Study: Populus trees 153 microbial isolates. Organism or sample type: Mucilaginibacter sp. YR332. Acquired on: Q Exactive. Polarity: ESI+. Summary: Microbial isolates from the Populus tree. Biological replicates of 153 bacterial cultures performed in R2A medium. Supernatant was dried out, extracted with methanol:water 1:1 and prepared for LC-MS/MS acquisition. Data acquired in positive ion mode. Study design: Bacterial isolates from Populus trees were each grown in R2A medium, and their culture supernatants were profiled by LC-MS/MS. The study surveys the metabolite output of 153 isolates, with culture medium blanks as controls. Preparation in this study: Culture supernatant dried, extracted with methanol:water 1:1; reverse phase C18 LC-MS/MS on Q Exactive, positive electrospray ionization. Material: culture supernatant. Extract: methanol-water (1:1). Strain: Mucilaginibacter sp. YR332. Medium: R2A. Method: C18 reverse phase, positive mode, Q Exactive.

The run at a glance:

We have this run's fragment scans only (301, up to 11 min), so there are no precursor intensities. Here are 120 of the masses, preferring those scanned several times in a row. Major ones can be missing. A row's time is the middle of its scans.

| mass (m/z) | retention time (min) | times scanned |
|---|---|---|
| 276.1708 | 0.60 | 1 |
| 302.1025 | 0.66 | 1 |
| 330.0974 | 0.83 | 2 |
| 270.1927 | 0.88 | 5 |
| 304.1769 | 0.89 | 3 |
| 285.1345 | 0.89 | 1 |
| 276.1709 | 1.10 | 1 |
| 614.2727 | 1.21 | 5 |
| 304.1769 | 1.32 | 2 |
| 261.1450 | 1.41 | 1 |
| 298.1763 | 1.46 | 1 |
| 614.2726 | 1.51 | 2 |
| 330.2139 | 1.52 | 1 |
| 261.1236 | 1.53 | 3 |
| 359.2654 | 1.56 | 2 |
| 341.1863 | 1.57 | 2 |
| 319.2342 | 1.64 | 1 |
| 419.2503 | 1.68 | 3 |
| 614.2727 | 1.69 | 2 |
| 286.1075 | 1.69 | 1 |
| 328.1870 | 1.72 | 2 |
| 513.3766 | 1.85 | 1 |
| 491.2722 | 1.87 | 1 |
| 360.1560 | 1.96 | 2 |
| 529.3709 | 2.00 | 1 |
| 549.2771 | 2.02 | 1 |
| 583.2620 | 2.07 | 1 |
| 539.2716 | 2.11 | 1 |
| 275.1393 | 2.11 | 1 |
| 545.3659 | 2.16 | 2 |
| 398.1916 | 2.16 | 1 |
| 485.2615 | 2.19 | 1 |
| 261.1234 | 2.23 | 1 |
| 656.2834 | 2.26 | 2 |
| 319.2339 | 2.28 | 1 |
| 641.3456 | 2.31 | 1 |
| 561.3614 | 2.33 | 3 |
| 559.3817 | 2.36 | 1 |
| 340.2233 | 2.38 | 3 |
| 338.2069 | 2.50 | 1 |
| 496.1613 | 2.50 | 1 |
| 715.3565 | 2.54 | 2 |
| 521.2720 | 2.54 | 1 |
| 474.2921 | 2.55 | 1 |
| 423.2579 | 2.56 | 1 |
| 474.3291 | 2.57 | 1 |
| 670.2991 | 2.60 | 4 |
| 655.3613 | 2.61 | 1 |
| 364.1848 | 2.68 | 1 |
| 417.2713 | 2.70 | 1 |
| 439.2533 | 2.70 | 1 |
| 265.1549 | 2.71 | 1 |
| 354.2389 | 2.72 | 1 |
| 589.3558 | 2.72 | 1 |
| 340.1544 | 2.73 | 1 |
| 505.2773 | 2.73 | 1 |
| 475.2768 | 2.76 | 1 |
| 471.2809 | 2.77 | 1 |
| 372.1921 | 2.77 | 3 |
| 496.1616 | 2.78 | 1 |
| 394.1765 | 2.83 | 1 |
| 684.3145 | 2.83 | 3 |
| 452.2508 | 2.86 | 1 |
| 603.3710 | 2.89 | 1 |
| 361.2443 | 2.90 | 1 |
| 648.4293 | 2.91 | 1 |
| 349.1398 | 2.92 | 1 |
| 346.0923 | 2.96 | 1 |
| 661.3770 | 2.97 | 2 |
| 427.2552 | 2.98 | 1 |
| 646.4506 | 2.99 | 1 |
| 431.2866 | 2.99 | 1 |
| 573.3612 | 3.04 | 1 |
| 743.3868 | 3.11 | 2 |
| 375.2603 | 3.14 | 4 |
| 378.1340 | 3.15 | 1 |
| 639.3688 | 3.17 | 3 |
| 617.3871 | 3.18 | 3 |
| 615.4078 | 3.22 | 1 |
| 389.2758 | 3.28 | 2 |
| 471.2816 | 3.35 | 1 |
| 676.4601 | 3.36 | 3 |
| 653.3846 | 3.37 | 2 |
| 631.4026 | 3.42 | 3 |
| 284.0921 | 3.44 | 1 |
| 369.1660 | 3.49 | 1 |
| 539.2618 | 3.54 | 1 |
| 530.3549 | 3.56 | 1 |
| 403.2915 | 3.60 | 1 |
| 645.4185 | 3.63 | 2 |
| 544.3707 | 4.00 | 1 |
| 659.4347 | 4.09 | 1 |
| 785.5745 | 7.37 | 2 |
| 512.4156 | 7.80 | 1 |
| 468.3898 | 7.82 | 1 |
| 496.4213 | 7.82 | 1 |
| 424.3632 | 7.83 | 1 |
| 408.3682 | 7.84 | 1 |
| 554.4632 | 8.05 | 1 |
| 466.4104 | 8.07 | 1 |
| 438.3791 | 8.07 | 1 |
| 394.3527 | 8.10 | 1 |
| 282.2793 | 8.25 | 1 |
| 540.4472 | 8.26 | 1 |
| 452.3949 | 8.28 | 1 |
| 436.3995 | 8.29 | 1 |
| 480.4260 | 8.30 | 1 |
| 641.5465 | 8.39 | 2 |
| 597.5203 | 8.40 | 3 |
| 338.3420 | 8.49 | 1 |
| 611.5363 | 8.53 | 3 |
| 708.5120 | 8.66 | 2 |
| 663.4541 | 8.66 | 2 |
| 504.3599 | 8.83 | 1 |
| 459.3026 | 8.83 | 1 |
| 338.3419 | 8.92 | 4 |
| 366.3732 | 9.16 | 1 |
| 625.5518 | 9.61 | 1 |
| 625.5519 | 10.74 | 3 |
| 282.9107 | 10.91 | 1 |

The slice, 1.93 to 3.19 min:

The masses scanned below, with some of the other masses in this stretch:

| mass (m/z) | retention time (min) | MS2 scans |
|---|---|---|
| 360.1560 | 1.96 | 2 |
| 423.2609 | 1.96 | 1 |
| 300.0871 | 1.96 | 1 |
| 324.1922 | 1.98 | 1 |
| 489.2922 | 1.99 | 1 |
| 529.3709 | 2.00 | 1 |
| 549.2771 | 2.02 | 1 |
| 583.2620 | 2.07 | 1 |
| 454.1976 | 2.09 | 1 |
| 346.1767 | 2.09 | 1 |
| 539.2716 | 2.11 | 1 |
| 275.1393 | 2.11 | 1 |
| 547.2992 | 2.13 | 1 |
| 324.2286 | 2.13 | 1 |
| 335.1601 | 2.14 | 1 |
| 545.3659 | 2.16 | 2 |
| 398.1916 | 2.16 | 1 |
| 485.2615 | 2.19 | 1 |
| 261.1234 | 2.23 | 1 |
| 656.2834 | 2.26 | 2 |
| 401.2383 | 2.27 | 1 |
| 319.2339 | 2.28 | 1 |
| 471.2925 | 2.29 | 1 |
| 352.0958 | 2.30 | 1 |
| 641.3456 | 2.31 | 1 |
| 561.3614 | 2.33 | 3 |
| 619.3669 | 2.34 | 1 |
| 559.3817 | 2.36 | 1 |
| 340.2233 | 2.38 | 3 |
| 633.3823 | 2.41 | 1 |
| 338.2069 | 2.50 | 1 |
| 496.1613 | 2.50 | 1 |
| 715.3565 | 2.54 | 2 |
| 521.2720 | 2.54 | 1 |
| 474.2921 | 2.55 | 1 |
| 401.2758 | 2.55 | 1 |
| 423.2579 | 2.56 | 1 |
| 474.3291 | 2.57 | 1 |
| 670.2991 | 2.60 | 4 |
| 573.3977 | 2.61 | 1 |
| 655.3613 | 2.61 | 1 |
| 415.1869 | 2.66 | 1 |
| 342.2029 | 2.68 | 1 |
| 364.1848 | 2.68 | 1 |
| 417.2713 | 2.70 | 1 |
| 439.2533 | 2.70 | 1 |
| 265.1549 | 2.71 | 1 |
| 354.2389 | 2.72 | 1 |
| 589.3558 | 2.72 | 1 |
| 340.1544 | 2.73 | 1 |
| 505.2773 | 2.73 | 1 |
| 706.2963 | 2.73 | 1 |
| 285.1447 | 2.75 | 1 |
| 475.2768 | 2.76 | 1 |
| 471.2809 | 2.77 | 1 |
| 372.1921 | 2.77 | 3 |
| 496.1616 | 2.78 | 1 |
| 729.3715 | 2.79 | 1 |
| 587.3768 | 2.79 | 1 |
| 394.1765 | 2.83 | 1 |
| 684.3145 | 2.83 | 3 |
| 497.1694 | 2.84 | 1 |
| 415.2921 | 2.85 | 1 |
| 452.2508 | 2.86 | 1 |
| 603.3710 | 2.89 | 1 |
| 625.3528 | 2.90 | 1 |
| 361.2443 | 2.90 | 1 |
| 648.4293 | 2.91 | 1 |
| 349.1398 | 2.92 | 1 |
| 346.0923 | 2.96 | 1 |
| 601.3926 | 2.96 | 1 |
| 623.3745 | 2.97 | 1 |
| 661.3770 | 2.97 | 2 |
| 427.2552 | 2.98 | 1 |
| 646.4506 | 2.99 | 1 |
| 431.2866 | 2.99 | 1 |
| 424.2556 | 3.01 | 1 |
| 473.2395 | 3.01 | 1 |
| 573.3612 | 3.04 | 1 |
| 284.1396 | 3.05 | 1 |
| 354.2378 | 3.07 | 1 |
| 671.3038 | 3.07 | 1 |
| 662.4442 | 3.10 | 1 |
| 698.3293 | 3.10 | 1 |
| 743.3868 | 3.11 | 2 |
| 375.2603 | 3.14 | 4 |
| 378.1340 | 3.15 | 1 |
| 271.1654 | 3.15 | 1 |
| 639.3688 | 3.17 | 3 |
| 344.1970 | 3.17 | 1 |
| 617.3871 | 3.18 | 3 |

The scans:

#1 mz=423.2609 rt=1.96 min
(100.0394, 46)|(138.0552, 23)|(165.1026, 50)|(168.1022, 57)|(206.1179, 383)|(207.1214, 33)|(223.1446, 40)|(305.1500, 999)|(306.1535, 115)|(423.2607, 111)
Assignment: C21H35N4O5+; most likely C21H34N4O5 as [M+H]+. No structure assigned. Likely class: Polypeptides. A better scan would help confirm this.
Candidates for C21H34N4O5 [M+H]+, with the chance of each:
- CCC(C)C(NC(=O)C1CCCN1)C(=O)N1CCCC1C(=O)N1CCCC1C(=O)O (in silico) 6%
- CC(C)CC(NC(=O)C1CCCN1)C(=O)N1CCCC1C(=O)N1CCCC1C(=O)O (in silico) 4%
- other 90%
Fragment ions:
- 100.0394 C4H6NO2+
- 165.1026 C9H13N2O+
- 168.1022 C9H14NO2+
- 206.1179 C12H16NO2+
- 223.1446 C12H19N2O2+
- 305.1500 C16H21N2O4+
- 423.2607 C21H35N4O5+ precursor

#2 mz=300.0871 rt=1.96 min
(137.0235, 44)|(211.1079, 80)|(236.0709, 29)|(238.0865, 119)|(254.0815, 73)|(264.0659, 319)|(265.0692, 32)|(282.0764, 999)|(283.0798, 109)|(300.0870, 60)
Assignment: Tentative composition C16H14NO5+.
Fragment ions:
- 137.0235 C7H5O3+
- 238.0865 C15H12NO2+
- 254.0815 C15H12NO3+
- 264.0659 C16H10NO3+
- 282.0764 C16H12NO4+
- 300.0870 C16H14NO5+ precursor

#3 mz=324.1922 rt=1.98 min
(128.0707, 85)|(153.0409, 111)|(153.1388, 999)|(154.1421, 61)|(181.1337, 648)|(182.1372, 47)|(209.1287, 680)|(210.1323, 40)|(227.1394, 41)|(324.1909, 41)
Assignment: C16H26N3O4+; most likely C16H25N3O4 as [M+H]+. No structure assigned. Likely class: Carboxylic acids and derivatives.
Fragment ions:
- 128.0707 C6H10NO2+
- 153.1388 C9H17N2+
- 181.1337 C10H17N2O+
- 209.1287 C11H17N2O2+
- 227.1394 C11H19N2O3+
- 324.1909 C16H26N3O4+ precursor

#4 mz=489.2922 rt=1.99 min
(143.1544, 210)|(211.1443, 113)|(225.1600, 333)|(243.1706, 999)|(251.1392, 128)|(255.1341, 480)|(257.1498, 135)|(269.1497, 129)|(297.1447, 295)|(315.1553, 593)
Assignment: Candidate ion formulas, none certain: C22H41N4O8+ 0.35. Fragments with one fitting formula: 143.1544 C8H19N2+.

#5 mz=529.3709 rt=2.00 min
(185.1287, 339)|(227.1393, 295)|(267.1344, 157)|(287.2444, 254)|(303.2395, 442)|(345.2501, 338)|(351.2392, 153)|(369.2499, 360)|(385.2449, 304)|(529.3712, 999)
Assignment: C25H49N6O6+; most likely C25H48N6O6 as [M+H]+. No structure assigned.
Candidates for C25H48N6O6 [M+H]+, with the chance of each:
- CC(=O)NCCCCCNC(=O)CCC(=O)NCCCCCNC(=O)CCC(=O)N(O)CCCCCN (in silico) 5%
- CC(=O)NCCCCCNC(=O)CCC(=O)N(O)CCCCCNC(=O)CCC(=O)NCCCCCN (in silico) 4%
- CC(=O)NCCCCCNC(=O)CCC(=O)NCCCCCNC(=O)CCC(=O)NCCCCCNO 3%
- other 88%
Fragment ions:
- 185.1287 C9H17N2O2+
- 227.1393 C11H19N2O3+
- 267.1344 C13H19N2O4+
- 287.2444 C14H31N4O2+
- 303.2395 C14H31N4O3+
- 345.2501 C16H33N4O4+
- 351.2392 C18H31N4O3+
- 369.2499 C18H33N4O4+
- 385.2449 C18H33N4O5+
- 529.3712 C25H49N6O6+ precursor

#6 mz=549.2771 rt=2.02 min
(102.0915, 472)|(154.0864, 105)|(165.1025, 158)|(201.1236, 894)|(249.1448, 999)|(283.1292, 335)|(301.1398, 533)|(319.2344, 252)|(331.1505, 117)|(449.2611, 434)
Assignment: Candidate ion formulas, none certain: C23H41N4O11+ 0.36. Fragments with one fitting formula: 165.1025 C9H13N2O+, 154.0864 C8H12NO2+, 102.0915 C5H12NO+.

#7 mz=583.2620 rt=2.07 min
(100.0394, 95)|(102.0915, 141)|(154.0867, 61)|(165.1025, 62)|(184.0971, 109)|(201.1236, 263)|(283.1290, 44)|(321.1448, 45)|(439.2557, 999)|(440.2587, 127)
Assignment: Candidate ion formulas, none certain: C29H40N2NaO9+ 0.09. Fragments with one fitting formula: 165.1025 C9H13N2O+, 154.0867 C8H12NO2+, 102.0915 C5H12NO+, 100.0394 C4H6NO2+.

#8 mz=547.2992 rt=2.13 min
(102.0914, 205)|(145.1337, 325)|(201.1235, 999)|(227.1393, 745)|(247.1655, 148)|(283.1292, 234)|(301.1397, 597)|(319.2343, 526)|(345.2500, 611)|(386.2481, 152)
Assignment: Fragments with one fitting formula: 145.1337 C7H17N2O+, 102.0914 C5H12NO+.

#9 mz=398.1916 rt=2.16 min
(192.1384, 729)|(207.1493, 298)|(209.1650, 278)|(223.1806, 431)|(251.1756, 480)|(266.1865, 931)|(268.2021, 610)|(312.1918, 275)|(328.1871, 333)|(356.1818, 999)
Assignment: Neutral losses: C2H2O to 356.1818, C3H2O3 to 312.1918.

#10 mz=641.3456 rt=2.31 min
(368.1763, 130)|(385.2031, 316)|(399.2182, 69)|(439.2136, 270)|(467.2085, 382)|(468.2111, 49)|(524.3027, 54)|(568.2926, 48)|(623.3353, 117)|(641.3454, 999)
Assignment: Tentatively Desferrioxamine G1, NCCCCCN(O)C(=O)CCC(O)=NCCCCCN(O)C(=O)CCC(O)=NCCCCCN(O)C(=O)CCC(=O)O or a related isomer (C27H50N6O10, [M+Na]+). This ion alone may not settle the call.
Fragment ions:
- 368.1763 C10H27N5NaO8+
- 385.2031 C12H29N6O8+
- 641.3454 C27H50N6NaO10+ precursor

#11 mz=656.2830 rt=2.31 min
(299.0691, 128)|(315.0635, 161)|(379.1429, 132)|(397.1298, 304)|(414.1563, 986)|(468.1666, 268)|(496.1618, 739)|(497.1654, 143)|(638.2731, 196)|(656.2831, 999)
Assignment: Candidate ion formulas, none certain: C36H43NNaO9+ 0.34. Neutral losses: H2O to 638.2731.

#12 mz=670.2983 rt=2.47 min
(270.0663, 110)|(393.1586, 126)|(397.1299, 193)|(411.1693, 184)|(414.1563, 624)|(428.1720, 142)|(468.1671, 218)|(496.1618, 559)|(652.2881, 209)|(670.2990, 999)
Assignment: Candidate ion formulas, none certain: C34H44N3O11+ 0.13. Neutral losses: H2O to 652.2881.

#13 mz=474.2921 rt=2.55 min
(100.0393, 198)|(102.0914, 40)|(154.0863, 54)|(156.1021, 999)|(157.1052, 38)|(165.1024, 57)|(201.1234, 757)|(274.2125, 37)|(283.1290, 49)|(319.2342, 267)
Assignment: Tentative composition C21H40N5O7+.
Fragment ions:
- 100.0393 C4H6NO2+
- 154.0863 C8H12NO2+
- 156.1021 C8H14NO2+
- 165.1024 C9H13N2O+
- 201.1234 C9H17N2O3+
- 283.1290 C13H19N2O5+
- 319.2342 C14H31N4O4+

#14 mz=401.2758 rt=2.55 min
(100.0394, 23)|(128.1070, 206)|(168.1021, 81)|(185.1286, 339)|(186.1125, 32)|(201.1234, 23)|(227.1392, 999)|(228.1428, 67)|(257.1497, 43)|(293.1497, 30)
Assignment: C19H37N4O5+; most likely C19H36N4O5 as [M+H]+. No structure assigned. A better scan would help confirm this.
Fragment ions:
- 128.1070 C7H14NO+
- 168.1021 C9H14NO2+
- 185.1286 C9H17N2O2+
- 227.1392 C11H19N2O3+
- 257.1497 C12H21N2O4+

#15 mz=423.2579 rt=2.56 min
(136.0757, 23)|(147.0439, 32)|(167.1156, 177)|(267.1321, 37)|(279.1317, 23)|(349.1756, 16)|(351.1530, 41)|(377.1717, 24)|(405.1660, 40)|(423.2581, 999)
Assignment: Elutes with scan 14, and together they fit one molecule, C19H36N4O5, as [M+H]+ there and [M+Na]+ here. From this scan alone: Fragments with one fitting formula: 136.0757 C8H10NO+.

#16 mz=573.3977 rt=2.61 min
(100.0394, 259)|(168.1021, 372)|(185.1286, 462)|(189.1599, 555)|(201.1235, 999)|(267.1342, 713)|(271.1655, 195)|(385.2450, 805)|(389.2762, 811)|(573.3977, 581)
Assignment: Fragments with one fitting formula: 100.0394 C4H6NO2+.

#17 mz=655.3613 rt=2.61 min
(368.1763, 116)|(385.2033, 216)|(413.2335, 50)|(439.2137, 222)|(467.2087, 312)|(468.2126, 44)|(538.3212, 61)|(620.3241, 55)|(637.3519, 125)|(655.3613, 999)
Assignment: Neutral losses: H2O to 637.3519, H2O + NH3 to 620.3241.

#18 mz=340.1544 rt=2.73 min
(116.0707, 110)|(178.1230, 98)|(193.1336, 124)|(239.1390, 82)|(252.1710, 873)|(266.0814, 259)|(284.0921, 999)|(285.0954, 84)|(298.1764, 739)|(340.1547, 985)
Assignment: C20H22NO4+; most likely C20H21NO4 as [M+H]+. No structure assigned.

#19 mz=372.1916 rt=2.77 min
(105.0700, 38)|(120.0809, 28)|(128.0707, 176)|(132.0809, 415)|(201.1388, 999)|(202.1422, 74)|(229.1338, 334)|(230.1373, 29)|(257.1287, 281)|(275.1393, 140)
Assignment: C20H26N3O4+; most likely C20H25N3O4 as [M+H]+. No structure assigned. Likely class: Carboxylic acids and derivatives.
Fragment ions:
- 128.0707 C6H10NO2+
- 132.0809 C9H10N+
- 201.1388 C13H17N2+
- 229.1338 C14H17N2O+
- 257.1287 C15H17N2O2+
- 275.1393 C15H19N2O3+

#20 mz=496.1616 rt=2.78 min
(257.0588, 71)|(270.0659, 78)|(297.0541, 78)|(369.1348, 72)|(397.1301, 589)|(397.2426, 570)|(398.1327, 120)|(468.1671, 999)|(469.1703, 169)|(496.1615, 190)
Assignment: Neutral losses: CO to 468.1671.

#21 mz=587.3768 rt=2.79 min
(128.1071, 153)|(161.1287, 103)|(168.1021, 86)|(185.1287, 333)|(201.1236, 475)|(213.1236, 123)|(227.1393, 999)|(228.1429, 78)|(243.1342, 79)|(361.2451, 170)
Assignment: [M+H]+ of C27H50N6O8; best candidate, uncertain: CC(=O)NCCCCCNC(=O)CCC(=O)N(O)CCCCCNC(=O)CCC(=O)N(O)CCCCCNC(C)=O. Likely class: Fatty Acyls.
Candidates for C27H50N6O8 [M+H]+, with the chance of each:
- CC(=O)NCCCCCNC(=O)CCC(=O)N(O)CCCCCNC(=O)CCC(=O)N(O)CCCCCNC(C)=O 57%
- CC(=O)NCCCCCNC(=O)CCC(=O)NCCCCCN(O)C(=O)CCC(=O)NCCCCCN(O)C(C)=O 12%
- other 31%
Fragment ions:
- 128.1071 C7H14NO+
- 161.1287 C7H17N2O2+
- 168.1021 C9H14NO2+
- 185.1287 C9H17N2O2+
- 201.1236 C9H17N2O3+
- 213.1236 C10H17N2O3+
- 227.1393 C11H19N2O3+
- 243.1342 C11H19N2O4+
- 361.2451 C16H33N4O5+

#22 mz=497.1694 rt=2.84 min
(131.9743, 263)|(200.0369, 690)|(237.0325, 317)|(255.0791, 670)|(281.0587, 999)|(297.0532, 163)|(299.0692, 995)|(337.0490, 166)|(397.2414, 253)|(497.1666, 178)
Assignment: Tentative composition C27H26N2NaO6+. This ion alone may not settle the call.
Fragment ions:
- 255.0791 C17H12NaO+
- 281.0587 C18H10NaO2+
- 297.0532 C18H10NaO3+
- 299.0692 C18H12NaO3+
- 497.1666 C27H26N2NaO6+ precursor

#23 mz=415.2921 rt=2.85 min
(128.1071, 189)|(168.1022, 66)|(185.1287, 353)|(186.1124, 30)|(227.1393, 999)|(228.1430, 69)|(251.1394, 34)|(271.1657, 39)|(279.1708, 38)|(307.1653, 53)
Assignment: C20H39N4O5+; most likely C20H38N4O5 as [M+H]+. No structure assigned. A better scan would help confirm this.
Fragment ions:
- 128.1071 C7H14NO+
- 168.1022 C9H14NO2+
- 185.1287 C9H17N2O2+
- 227.1393 C11H19N2O3+

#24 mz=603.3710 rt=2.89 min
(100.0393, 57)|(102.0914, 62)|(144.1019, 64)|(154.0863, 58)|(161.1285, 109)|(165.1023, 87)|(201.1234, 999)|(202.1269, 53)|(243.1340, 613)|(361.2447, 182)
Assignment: [M+H]+ of C27H50N6O9; probably CC(=O)NCCCCCN(O)C(=O)CCC(=O)NCCCCCN(O)C(=O)CCC(=O)NCCCCCN(O)C(C)=O or a near isomer. Likely class: Fatty Acyls.
Candidates for C27H50N6O9 [M+H]+, with the chance of each:
- CC(=O)NCCCCCN(O)C(=O)CCC(=O)NCCCCCN(O)C(=O)CCC(=O)NCCCCCN(O)C(C)=O 19%
- other 81%
Fragment ions:
- 100.0393 C4H6NO2+
- 102.0914 C5H12NO+
- 144.1019 C7H14NO2+
- 154.0863 C8H12NO2+
- 161.1285 C7H17N2O2+
- 165.1023 C9H13N2O+
- 201.1234 C9H17N2O3+
- 243.1340 C11H19N2O4+
- 361.2447 C16H33N4O5+

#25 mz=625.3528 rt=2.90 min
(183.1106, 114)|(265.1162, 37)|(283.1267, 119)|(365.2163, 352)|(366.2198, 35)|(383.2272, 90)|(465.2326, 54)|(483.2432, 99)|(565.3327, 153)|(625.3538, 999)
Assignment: Comes out with scan 24, and the two masses fit one molecule, C27H50N6O9, as [M+H]+ there and [M+Na]+ here. [M+Na]+ of C27H50N6O9, probably CC(=O)NCCCCCN(O)C(=O)CCC(=O)NCCCCCN(O)C(=O)CCC(=O)NCCCCCN(O)C(C)=O.
Candidates for C27H50N6O9 [M+Na]+, with the chance of each:
- CC(=O)NCCCCCN(O)C(=O)CCC(=O)NCCCCCN(O)C(=O)CCC(=O)NCCCCCN(O)C(C)=O 75%
- CC(=O)NCCCCCN(O)C(=O)CCC(=O)NC(C)(C)C(C)N(O)C(=O)CCC(=O)NC(C)C(C)(C)N(O)C(C)=O 6%
- other 19%
Fragment ions:
- 183.1106 C7H16N2NaO2+
- 265.1162 C11H18N2NaO4+
- 283.1267 C11H20N2NaO5+
- 483.2432 C20H36N4NaO8+
- 565.3327 C25H46N6NaO7+
- 625.3538 C27H50N6NaO9+ precursor

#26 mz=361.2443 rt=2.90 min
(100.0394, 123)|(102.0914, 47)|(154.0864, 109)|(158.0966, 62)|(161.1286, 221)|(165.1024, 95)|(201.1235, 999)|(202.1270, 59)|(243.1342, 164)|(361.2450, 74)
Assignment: [M+H]+ of C16H32N4O5, probably CC(=O)N(O)CCCCCNC(=O)CCC(=O)N(O)CCCCCN. Likely class: Fatty Acyls.
Candidates for C16H32N4O5 [M+H]+, with the chance of each:
- CC(=O)N(O)CCCCCNC(=O)CCC(=O)N(O)CCCCCN 73%
- other 27%
Fragment ions:
- 100.0394 C4H6NO2+
- 102.0914 C5H12NO+
- 154.0864 C8H12NO2+
- 158.0966 C11H12N+
- 161.1286 C7H17N2O2+
- 165.1024 C9H13N2O+
- 201.1235 C9H17N2O3+
- 243.1342 C11H19N2O4+ (piece *C(=O)CCC(=O)NCCCCCN(O)C(C)=O)
- 361.2450 C16H33N4O5+ precursor

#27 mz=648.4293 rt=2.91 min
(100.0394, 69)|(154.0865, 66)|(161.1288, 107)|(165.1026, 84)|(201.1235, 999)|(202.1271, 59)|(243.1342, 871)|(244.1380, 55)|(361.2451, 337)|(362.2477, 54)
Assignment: [M+NH4]+ of C29H54N6O9; best candidate, uncertain: CC(=O)N(O)CCCCCNC(=O)CCC(=O)N(O)CCCCCNC(=O)CCC(=O)N(O)CCCCCNC(=O)C(C)C. Likely class: Fatty Acyls.
Candidates for C29H54N6O9 [M+NH4]+, with the chance of each:
- CC(=O)N(O)CCCCCNC(=O)CCC(=O)N(O)CCCCCNC(=O)CCC(=O)N(O)CCCCCNC(=O)C(C)C 52%
- CCCC(=O)NCCCCCN(O)C(=O)CCC(=O)NCCCCCN(O)C(=O)CCC(=O)NCCCCCN(O)C(C)=O 15%
- other 33%
Fragment ions:
- 100.0394 C4H6NO2+
- 154.0865 C8H12NO2+
- 161.1288 C7H17N2O2+
- 165.1026 C9H13N2O+
- 201.1235 C9H17N2O3+
- 243.1342 C11H19N2O4+
- 361.2451 C16H33N4O5+

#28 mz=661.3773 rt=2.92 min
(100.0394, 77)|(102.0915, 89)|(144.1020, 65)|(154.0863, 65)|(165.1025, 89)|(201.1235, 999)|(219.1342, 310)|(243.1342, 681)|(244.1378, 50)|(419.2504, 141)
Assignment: [M+H]+ of C29H52N6O11; best candidate, uncertain: N-Succinyldesferrioxamine B, CC(=O)N(O)CCCCCNC(=O)CCC(=O)N(O)CCCCCNC(=O)CCC(=O)N(O)CCCCCNC(=O)CCC(=O)O. Likely class: Fatty Acyls.
Candidates for C29H52N6O11 [M+H]+, with the chance of each:
- N-Succinyldesferrioxamine B, CC(=O)N(O)CCCCCNC(=O)CCC(=O)N(O)CCCCCNC(=O)CCC(=O)N(O)CCCCCNC(=O)CCC(=O)O 52%
- other 48%
Fragment ions:
- 100.0394 C4H6NO2+
- 102.0915 C5H12NO+
- 144.1020 C7H14NO2+
- 154.0863 C8H12NO2+
- 165.1025 C9H13N2O+
- 201.1235 C9H17N2O3+
- 219.1342 C9H19N2O4+
- 243.1342 C11H19N2O4+
- 419.2504 C18H35N4O7+

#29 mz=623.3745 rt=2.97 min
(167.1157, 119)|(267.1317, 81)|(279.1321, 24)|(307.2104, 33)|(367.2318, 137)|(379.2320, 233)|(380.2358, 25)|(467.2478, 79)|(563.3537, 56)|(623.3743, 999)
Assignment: C28H52N6NaO8+; most likely C28H52N6O8 as [M+Na]+. No structure assigned. This ion alone may not settle the call.
Fragment ions:
- 167.1157 C7H16N2NaO+
- 267.1317 C11H20N2NaO4+
- 307.2104 C14H28N4NaO2+
- 467.2478 C20H36N4NaO7+
- 563.3537 C26H48N6NaO6+
- 623.3743 C28H52N6NaO8+ precursor

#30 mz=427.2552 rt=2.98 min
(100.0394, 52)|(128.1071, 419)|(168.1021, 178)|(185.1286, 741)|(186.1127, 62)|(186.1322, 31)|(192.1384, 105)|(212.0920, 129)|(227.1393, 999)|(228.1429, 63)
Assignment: Tentative composition C20H35N4O6+.
Fragment ions:
- 100.0394 C4H6NO2+
- 128.1071 C7H14NO+
- 168.1021 C9H14NO2+
- 185.1286 C9H17N2O2+
- 186.1127 C9H16NO3+
- 192.1384 C12H18NO+
- 212.0920 C10H14NO4+
- 227.1393 C11H19N2O3+

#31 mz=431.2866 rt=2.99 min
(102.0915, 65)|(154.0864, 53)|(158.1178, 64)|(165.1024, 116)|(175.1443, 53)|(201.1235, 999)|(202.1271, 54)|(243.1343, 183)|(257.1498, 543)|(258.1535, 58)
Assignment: Tentative composition C20H39N4O6+.
Fragment ions:
- 102.0915 C5H12NO+
- 154.0864 C8H12NO2+
- 158.1178 C8H16NO2+
- 165.1024 C9H13N2O+
- 175.1443 C8H19N2O2+
- 201.1235 C9H17N2O3+
- 243.1343 C11H19N2O4+
- 257.1498 C12H21N2O4+

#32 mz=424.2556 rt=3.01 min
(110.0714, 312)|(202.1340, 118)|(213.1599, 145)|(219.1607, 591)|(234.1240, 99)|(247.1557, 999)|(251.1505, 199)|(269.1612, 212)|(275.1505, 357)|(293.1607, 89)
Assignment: C20H34N5O5+; most likely C20H33N5O5 as [M+H]+. No structure assigned. Likely class: Polypeptides.
Fragment ions:
- 110.0714 C5H8N3+
- 202.1340 C12H16N3+
- 213.1599 C11H21N2O2+
- 219.1607 C12H19N4+
- 234.1240 C12H16N3O2+
- 247.1557 C13H19N4O+
- 251.1505 C12H19N4O2+
- 269.1612 C12H21N4O3+
- 275.1505 C14H19N4O2+
- 293.1607 C14H21N4O3+

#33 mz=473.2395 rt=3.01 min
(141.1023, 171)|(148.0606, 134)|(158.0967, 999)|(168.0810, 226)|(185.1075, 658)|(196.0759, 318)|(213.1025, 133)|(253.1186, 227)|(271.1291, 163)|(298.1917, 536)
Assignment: C24H33N4O6+; most likely C24H32N4O6 as [M+H]+. No structure assigned.
Fragment ions:
- 141.1023 C7H13N2O+
- 148.0606 C5H10NO4+
- 158.0967 C11H12N+
- 168.0810 C12H10N+
- 185.1075 C12H13N2+
- 196.0759 C13H10NO+
- 213.1025 C13H13N2O+
- 253.1186 C12H17N2O4+
- 271.1291 C12H19N2O5+
- 298.1917 C18H24N3O+

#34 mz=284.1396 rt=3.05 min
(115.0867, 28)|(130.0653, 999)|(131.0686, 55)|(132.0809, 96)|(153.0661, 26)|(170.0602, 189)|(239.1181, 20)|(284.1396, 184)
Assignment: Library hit: cyclo(L-Trp-L-Pro); C16H17N3O2; [M+H]+; O=C1NC(Cc2c[nH]c3ccccc23)C(=O)N2CCCC12. Belongs to Organic acids and derivatives > Carboxylic acids and derivatives.
Fragment ions:
- 115.0867 C5H11N2O+
- 130.0653 C9H8N+ indolylmethyl (quinolinium)
- 132.0809 C9H10N+ (piece *Cc1c[nH]c2ccccc12)
- 153.0661 C7H9N2O2+ (piece *C1NC(=O)C2CCCN2C1=O)
- 170.0602 C11H8NO+
- 239.1181 C15H15N2O+
- 284.1396 C16H18N3O2+ precursor

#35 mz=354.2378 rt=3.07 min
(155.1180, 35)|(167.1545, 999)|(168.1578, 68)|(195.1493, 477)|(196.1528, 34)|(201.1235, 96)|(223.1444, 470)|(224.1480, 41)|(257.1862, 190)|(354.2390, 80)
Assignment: C18H32N3O4+; most likely C18H31N3O4 as [M+H]+. No structure assigned. Likely class: Carboxylic acids and derivatives.
Fragment ions:
- 167.1545 C10H19N2+
- 195.1493 C11H19N2O+
- 201.1235 C9H17N2O3+
- 223.1444 C12H19N2O2+
- 257.1862 C13H25N2O3+
- 354.2390 C18H32N3O4+ precursor

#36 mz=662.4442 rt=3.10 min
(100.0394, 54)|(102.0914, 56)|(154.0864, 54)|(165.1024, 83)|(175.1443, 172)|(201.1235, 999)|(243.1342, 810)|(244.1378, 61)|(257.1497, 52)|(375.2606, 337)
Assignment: C30H60N7O9+; most likely C30H56N6O9 as [M+NH4]+. No structure assigned.
Candidates for C30H56N6O9 [M+NH4]+, with the chance of each:
- CC(=O)N(O)CCCCCNC(=O)CCC(=O)N(O)CCCCCNC(=O)CCC(=O)N(O)CCCCCNC(=O)CC(C)C 13%
- CCCC(=O)N(O)CCCCCNC(=O)CCC(=O)N(O)CCCCCNC(=O)CCC(=O)N(O)CCCCCNC(=O)CC (in silico) 6%
- CCCCC(=O)NCCCCCN(O)C(=O)CCC(=O)NCCCCCN(O)C(=O)CCC(=O)NCCCCCN(O)C(C)=O 3%
- other 78%
Fragment ions:
- 100.0394 C4H6NO2+
- 102.0914 C5H12NO+
- 154.0864 C8H12NO2+
- 165.1024 C9H13N2O+
- 175.1443 C8H19N2O2+
- 201.1235 C9H17N2O3+
- 243.1342 C11H19N2O4+
- 257.1497 C12H21N2O4+
- 375.2606 C17H35N4O5+

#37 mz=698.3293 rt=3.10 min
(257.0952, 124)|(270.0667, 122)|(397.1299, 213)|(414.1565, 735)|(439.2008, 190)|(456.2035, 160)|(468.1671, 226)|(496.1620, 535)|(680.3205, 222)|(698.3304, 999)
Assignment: Candidate ion formulas, none certain: C36H48N3O11+ 0.35. Neutral losses: H2O to 680.3205.

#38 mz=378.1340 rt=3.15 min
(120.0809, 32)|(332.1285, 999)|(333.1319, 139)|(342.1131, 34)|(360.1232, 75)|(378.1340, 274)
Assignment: Tentative composition C22H20NO5+.
Fragment ions:
- 332.1285 C21H18NO3+
- 360.1232 C22H18NO4+
- 378.1340 C22H20NO5+ precursor

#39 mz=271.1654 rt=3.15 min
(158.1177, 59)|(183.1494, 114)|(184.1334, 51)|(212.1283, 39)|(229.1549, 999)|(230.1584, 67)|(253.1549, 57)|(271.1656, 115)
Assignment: C13H23N2O4+; most likely C13H22N2O4 as [M+H]+. No structure assigned. Likely class: Carboxylic acids and derivatives.
Fragment ions:
- 158.1177 C8H16NO2+
- 183.1494 C10H19N2O+
- 184.1334 C10H18NO2+
- 229.1549 C11H21N2O3+
- 253.1549 C13H21N2O3+
- 271.1656 C13H23N2O4+ precursor

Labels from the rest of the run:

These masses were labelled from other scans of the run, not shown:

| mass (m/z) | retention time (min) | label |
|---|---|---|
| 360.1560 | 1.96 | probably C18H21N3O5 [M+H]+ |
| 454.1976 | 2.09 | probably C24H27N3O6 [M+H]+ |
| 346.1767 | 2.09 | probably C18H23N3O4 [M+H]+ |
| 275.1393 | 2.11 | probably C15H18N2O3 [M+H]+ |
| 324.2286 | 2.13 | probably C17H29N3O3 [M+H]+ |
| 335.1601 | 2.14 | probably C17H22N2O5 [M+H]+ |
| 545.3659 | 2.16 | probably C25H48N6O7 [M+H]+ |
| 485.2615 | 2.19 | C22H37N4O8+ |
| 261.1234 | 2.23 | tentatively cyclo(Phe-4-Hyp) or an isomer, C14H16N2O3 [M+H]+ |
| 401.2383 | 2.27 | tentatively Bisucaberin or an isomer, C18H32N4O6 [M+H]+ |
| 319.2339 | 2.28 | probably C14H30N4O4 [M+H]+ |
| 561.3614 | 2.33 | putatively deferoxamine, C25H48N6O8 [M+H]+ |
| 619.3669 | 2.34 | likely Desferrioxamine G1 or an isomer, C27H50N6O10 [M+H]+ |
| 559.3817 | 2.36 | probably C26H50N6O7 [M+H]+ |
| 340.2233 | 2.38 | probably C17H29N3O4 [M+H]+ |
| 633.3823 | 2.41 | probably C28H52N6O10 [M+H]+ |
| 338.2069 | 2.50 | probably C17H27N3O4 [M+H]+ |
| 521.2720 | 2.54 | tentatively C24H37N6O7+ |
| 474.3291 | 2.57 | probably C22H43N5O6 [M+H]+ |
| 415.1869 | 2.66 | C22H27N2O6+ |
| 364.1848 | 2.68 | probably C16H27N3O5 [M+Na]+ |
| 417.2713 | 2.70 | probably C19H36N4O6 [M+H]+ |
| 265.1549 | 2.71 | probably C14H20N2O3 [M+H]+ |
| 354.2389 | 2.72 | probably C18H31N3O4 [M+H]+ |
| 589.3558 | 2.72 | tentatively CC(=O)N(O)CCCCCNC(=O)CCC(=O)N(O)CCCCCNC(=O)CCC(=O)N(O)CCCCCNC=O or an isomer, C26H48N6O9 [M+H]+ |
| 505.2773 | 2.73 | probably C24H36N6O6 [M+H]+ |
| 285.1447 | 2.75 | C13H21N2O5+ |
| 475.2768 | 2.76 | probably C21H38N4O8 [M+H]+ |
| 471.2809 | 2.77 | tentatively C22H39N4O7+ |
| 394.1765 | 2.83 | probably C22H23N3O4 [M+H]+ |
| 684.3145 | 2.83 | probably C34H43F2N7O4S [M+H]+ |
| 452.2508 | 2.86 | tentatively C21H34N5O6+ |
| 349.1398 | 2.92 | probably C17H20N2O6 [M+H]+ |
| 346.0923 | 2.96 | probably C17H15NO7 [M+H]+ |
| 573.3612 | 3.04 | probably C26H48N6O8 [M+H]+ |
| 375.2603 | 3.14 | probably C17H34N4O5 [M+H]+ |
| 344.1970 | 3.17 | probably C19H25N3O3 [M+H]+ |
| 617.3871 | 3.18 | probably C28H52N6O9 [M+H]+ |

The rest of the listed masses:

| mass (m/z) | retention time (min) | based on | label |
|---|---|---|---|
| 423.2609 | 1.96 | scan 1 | probably C21H34N4O5 [M+H]+ |
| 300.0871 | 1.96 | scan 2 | tentatively C16H14NO5+ |
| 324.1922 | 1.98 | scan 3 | probably C16H25N3O4 [M+H]+ |
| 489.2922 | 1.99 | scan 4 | unlabelled |
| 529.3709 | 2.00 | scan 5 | probably C25H48N6O6 [M+H]+ |
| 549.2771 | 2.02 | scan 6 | unlabelled |
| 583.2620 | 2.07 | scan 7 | unlabelled |
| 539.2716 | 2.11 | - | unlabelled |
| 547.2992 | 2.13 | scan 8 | unlabelled |
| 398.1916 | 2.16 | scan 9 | unlabelled |
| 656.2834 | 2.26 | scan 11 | unlabelled |
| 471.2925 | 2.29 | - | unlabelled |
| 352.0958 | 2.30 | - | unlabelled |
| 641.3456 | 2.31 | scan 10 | tentatively Desferrioxamine G1 or an isomer, C27H50N6O10 [M+Na]+ |
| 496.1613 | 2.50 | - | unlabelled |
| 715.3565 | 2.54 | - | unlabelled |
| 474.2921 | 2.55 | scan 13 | tentatively C21H40N5O7+ |
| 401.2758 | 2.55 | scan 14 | probably C19H36N4O5 [M+H]+ |
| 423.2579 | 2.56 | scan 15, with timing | probably [M+Na]+ of the molecule that gives 401.2758 (C19H36N4O5) |
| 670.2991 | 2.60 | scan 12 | unlabelled |
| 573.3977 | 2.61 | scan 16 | unlabelled |
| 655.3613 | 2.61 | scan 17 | unlabelled |
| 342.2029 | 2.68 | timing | probably [M+H]+ of the molecule that gives 364.1848 (C16H27N3O5) |
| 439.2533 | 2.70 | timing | probably [M+Na]+ of the molecule that gives 417.2713 (C19H36N4O6) |
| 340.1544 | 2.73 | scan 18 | probably C20H21NO4 [M+H]+ |
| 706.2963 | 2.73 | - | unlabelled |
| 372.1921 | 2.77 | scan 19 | probably C20H25N3O4 [M+H]+ |
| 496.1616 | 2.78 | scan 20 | unlabelled |
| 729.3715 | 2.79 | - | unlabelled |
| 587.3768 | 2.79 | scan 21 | tentatively CC(=O)NCCCCCNC(=O)CCC(=O)N(O)CCCCCNC(=O)CCC(=O)N(O)CCCCCNC(C)=O, C27H50N6O8 [M+H]+ |
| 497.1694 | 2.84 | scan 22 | tentatively C27H26N2NaO6+ |
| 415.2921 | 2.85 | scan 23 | probably C20H38N4O5 [M+H]+ |
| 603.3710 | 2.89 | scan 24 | likely CC(=O)NCCCCCN(O)C(=O)CCC(=O)NCCCCCN(O)C(=O)CCC(=O)NCCCCCN(O)C(C)=O or an isomer, C27H50N6O9 [M+H]+ |
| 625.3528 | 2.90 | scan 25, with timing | probably [M+Na]+ of the molecule that gives 603.3710 (C27H50N6O9) |
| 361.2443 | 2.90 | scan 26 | likely CC(=O)N(O)CCCCCNC(=O)CCC(=O)N(O)CCCCCN, C16H32N4O5 [M+H]+ |
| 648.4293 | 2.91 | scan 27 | tentatively CC(=O)N(O)CCCCCNC(=O)CCC(=O)N(O)CCCCCNC(=O)CCC(=O)N(O)CCCCCNC(=O)C(C)C, C29H54N6O9 [M+NH4]+ |
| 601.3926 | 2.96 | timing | probably [M+H]+ of the molecule that gives 623.3745 (C28H52N6O8) |
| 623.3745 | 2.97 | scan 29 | probably C28H52N6O8 [M+Na]+ |
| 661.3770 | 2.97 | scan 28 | tentatively N-Succinyldesferrioxamine B, C29H52N6O11 [M+H]+ |
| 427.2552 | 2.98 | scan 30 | tentatively C20H35N4O6+ |
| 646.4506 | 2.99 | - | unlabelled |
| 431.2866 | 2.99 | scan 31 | tentatively C20H39N4O6+ |
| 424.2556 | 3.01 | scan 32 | probably C20H33N5O5 [M+H]+ |
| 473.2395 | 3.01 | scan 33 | probably C24H32N4O6 [M+H]+ |
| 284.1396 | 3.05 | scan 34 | putatively cyclo(L-Trp-L-Pro), C16H17N3O2 [M+H]+ |
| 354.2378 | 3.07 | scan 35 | probably C18H31N3O4 [M+H]+ |
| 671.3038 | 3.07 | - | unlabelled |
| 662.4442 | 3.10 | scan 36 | probably C30H56N6O9 [M+NH4]+ |
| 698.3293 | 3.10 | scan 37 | unlabelled |
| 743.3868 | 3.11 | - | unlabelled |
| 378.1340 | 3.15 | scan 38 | tentatively C22H20NO5+ |
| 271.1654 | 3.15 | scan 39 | probably C13H22N2O4 [M+H]+ |
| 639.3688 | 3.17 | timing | probably [M+Na]+ of the molecule that gives 617.3871 (C28H52N6O9) |

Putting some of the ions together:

- At 2.55 min, 2 masses probably come from one molecule, C19H36N4O5: 401.2758 [M+H]+ and 423.2579 [M+Na]+.
- At 2.68 min, 2 masses probably come from one molecule, C16H27N3O5: 364.1848 [M+Na]+ and 342.2029 [M+H]+.
- At 2.70 min, 2 masses probably come from one molecule, C19H36N4O6: 417.2713 [M+H]+ and 439.2533 [M+Na]+.
- At 2.89 min, 2 masses probably come from one molecule, likely CC(=O)NCCCCCN(O)C(=O)CCC(=O)NCCCCCN(O)C(=O)CCC(=O)NCCCCCN(O)C(C)=O or an isomer (C27H50N6O9): 603.3710 [M+H]+ and 625.3528 [M+Na]+.
- At 2.97 min, 2 masses probably come from one molecule, C28H52N6O8: 623.3745 [M+Na]+ and 601.3926 [M+H]+.
- At 3.18 min, 2 masses probably come from one molecule, C28H52N6O9: 617.3871 [M+H]+ and 639.3688 [M+Na]+.